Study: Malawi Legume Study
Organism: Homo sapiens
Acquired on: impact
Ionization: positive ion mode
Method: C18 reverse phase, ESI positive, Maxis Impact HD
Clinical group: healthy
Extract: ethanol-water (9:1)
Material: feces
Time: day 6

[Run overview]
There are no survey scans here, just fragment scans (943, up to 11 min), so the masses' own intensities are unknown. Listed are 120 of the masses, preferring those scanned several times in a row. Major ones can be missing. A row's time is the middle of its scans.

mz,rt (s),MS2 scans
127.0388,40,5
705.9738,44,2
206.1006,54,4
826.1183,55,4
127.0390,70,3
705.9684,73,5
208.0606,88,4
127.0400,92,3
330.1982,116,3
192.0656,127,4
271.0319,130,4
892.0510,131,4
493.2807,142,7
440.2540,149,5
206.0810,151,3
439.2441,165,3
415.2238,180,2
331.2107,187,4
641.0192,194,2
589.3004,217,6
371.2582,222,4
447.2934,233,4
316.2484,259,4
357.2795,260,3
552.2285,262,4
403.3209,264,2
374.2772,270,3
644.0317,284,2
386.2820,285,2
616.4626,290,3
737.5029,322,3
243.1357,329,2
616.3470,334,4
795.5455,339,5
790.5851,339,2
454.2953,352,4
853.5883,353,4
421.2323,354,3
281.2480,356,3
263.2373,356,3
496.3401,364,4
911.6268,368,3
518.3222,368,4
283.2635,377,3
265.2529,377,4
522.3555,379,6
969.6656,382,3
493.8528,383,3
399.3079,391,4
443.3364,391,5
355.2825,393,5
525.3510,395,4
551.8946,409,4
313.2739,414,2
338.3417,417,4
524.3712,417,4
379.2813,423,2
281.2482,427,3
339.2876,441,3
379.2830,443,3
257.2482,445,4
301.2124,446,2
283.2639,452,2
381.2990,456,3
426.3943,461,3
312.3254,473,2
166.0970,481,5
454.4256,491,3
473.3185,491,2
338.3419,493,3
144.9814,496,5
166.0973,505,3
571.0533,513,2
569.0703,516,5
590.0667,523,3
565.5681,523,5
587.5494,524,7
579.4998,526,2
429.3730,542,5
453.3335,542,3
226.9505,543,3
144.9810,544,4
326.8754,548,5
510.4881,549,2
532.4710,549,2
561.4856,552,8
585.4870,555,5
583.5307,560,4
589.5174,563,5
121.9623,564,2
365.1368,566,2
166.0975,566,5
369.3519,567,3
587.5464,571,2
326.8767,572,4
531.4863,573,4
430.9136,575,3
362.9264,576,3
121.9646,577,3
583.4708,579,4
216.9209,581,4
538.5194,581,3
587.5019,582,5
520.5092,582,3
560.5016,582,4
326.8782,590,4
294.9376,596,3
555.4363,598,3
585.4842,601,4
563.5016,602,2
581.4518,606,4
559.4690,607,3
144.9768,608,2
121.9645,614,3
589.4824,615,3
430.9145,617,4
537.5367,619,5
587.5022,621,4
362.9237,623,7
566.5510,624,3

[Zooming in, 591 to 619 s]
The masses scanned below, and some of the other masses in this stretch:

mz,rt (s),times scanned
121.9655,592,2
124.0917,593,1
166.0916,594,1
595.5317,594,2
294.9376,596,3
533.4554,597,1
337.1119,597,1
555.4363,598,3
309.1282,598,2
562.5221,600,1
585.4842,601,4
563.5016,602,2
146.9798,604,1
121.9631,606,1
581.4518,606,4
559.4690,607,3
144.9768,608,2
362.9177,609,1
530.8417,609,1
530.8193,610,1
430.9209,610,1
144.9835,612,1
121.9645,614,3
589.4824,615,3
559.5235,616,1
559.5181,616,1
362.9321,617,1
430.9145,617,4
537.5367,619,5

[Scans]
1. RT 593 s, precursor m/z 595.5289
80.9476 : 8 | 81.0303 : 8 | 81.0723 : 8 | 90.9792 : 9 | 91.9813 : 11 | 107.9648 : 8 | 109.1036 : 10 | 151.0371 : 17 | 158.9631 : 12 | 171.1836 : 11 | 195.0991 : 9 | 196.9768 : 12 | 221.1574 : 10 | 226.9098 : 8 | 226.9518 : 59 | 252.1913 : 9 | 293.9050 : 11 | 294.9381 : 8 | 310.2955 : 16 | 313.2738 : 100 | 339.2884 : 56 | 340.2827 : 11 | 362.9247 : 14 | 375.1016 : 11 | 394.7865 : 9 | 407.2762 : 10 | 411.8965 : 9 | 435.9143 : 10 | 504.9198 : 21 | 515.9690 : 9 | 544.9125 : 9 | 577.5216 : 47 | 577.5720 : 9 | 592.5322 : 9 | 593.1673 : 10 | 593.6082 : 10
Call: Best ion formula, uncertain: C37H71O5+.

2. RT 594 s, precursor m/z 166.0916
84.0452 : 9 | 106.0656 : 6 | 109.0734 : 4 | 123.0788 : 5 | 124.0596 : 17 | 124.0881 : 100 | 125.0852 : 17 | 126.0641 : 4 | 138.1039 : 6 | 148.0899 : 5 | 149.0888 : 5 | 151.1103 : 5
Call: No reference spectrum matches. No formula scored well.

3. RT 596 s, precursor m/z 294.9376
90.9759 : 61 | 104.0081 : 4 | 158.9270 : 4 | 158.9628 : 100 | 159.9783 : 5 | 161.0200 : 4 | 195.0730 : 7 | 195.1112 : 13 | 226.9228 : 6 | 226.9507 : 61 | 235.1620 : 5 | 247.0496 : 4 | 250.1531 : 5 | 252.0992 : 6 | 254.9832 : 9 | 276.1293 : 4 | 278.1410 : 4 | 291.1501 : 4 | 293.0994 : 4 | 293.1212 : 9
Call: Likely salt cluster ion. This scan alone may not settle the call. (p = 0.94)

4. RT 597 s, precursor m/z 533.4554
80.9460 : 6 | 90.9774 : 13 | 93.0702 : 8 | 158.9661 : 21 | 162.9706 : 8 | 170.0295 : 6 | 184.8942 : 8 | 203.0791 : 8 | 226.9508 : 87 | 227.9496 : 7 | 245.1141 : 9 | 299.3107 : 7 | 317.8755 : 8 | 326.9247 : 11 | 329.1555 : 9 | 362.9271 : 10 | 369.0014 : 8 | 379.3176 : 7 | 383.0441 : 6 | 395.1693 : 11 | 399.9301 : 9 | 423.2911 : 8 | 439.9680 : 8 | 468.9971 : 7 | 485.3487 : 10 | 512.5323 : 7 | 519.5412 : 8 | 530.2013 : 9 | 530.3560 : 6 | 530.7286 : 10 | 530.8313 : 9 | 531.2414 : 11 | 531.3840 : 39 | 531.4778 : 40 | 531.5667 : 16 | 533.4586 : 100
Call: Best ion formula, uncertain: C32H62NaO4+. This ion alone may not settle the call. Some main peaks are unassigned, so the spectrum may be mixed.

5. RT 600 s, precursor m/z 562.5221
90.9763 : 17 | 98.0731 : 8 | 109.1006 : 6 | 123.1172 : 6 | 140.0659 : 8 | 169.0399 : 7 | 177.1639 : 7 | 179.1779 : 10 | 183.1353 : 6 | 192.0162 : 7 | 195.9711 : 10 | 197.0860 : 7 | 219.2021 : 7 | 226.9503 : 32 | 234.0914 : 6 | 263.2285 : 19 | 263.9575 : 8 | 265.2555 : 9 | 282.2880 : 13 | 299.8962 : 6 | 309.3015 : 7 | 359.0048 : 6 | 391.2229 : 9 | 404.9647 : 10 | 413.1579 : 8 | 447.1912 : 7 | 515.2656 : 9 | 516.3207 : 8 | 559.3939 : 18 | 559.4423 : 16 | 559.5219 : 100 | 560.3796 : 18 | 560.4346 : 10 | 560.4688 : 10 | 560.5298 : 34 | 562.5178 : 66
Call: Best ion formula, uncertain: C36H68NO3+. This scan alone may not settle the call. Some main peaks are unassigned, so the spectrum may be mixed.

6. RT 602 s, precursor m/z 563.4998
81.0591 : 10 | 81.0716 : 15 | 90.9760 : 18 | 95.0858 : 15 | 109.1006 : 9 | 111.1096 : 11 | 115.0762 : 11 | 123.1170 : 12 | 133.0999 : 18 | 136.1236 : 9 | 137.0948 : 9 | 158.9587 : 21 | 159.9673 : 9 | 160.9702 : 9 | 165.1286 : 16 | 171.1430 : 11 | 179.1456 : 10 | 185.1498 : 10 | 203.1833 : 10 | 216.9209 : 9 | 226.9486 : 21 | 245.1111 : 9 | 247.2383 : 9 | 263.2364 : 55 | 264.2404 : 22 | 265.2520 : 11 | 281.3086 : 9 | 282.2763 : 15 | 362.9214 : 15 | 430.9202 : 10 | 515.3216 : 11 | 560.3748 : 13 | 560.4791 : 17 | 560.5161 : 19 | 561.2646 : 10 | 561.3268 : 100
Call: The ion is C36H67O4+. This scan alone may not settle the call. Some main peaks are unassigned, so the spectrum may be mixed.

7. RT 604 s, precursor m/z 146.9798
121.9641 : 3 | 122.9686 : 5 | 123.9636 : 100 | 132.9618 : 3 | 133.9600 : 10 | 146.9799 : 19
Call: Likely inorganic or metal-containing ion. (p = 0.80)

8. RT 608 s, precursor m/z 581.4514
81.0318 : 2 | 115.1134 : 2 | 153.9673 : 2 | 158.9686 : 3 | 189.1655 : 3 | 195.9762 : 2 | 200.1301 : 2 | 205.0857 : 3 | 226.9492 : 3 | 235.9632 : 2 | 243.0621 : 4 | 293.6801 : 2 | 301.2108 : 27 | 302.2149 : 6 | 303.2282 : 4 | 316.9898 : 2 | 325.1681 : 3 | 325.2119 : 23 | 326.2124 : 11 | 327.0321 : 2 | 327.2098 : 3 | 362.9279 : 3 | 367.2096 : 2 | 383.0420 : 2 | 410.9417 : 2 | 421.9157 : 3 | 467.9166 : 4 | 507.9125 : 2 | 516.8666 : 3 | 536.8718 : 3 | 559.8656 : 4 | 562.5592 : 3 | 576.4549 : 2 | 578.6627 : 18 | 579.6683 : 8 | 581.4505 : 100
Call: Best ion formula, uncertain: C36H62NaO4+. This scan alone may not settle the call.

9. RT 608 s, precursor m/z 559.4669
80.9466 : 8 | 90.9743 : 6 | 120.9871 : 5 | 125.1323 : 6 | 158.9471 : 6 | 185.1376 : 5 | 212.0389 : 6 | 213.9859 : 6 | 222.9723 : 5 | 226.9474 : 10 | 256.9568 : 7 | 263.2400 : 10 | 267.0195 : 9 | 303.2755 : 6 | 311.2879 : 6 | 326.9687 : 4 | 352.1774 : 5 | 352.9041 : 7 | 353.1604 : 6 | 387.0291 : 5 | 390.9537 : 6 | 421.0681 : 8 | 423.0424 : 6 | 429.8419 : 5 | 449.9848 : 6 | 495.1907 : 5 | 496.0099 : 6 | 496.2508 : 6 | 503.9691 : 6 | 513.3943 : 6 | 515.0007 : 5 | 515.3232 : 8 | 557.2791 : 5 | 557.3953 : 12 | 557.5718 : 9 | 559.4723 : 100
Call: Best ion formula, uncertain: C34H64NaO4+. This ion alone may not settle the call.

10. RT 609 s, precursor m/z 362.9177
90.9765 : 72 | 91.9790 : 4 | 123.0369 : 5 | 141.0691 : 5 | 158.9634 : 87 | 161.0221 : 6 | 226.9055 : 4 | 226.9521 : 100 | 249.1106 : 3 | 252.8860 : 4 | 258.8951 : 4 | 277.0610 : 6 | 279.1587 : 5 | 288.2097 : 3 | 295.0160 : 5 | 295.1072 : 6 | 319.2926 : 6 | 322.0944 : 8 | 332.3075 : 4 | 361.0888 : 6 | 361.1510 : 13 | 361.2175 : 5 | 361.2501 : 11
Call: Likely inorganic or metal-containing ion. (p = 0.80)

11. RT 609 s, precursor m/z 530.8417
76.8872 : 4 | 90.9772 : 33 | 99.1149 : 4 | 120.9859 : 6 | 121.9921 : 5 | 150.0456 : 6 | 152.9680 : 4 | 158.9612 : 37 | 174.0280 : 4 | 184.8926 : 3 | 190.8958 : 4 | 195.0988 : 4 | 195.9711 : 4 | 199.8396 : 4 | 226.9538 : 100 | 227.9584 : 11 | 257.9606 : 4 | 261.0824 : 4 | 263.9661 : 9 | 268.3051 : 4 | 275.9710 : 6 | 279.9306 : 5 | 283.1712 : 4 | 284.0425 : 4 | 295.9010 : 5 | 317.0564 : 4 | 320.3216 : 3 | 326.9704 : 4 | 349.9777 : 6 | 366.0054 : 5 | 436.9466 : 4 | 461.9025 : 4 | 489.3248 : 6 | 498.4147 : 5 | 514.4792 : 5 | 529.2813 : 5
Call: Likely inorganic or metal-containing ion. (p = 0.80)

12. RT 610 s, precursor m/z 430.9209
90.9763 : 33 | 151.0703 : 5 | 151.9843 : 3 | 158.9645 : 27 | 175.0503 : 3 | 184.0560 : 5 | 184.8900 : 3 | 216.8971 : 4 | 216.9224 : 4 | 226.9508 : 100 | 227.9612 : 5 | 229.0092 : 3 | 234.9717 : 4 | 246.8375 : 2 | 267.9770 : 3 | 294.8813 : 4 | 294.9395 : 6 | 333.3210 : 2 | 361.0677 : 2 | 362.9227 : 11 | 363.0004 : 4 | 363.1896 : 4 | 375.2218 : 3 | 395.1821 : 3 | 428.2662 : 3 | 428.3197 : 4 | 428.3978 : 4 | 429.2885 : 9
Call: Likely inorganic or metal-containing ion. (p = 0.80)

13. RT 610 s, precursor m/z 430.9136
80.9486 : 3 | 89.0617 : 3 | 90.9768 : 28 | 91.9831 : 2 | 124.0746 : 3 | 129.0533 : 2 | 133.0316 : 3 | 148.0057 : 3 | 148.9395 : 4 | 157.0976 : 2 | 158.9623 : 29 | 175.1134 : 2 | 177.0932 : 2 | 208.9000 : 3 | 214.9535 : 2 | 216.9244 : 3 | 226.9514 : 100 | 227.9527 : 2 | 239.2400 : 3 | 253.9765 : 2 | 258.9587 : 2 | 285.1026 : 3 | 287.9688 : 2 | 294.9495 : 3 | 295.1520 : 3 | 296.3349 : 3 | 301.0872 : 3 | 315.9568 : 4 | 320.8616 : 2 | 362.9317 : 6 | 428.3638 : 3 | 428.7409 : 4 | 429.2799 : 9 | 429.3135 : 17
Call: Likely salt cluster ion. (p = 0.80)

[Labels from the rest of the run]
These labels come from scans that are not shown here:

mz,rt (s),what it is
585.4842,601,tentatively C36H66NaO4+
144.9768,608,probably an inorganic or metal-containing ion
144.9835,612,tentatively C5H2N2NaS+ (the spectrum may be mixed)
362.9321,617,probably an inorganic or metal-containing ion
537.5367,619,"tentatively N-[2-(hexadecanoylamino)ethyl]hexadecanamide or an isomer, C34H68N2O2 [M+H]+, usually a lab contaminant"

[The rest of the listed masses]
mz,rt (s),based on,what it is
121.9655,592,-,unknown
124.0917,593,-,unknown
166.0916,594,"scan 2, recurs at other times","unknown (perhaps background, or a peak's tail)"
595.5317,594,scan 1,tentatively C37H71O5+
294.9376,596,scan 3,probably a salt cluster ion
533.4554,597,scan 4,tentatively C32H62NaO4+ (the spectrum may be mixed)
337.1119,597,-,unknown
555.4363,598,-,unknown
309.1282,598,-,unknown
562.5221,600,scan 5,tentatively C36H68NO3+ (the spectrum may be mixed)
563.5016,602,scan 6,probably C36H67O4+ (the spectrum may be mixed)
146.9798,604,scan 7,probably an inorganic or metal-containing ion
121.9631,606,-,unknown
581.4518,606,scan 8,tentatively C36H62NaO4+
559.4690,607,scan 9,tentatively C34H64NaO4+
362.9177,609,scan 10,probably an inorganic or metal-containing ion
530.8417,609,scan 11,probably an inorganic or metal-containing ion
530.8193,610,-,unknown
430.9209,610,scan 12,probably an inorganic or metal-containing ion
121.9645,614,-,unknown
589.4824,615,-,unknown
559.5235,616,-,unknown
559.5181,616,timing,"probably [M+Na]+ of the molecule that gives 537.5367 (tentatively N-[2-(hexadecanoylamino)ethyl]hexadecanamide or an isomer), usually a lab contaminant"
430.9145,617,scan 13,probably a salt cluster ion

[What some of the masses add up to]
- At 619 s, 2 masses probably come from one molecule, tentatively N-[2-(hexadecanoylamino)ethyl]hexadecanamide or an isomer (C34H68N2O2), usually a lab contaminant: 537.5367 [M+H]+ and 559.5181 [M+Na]+.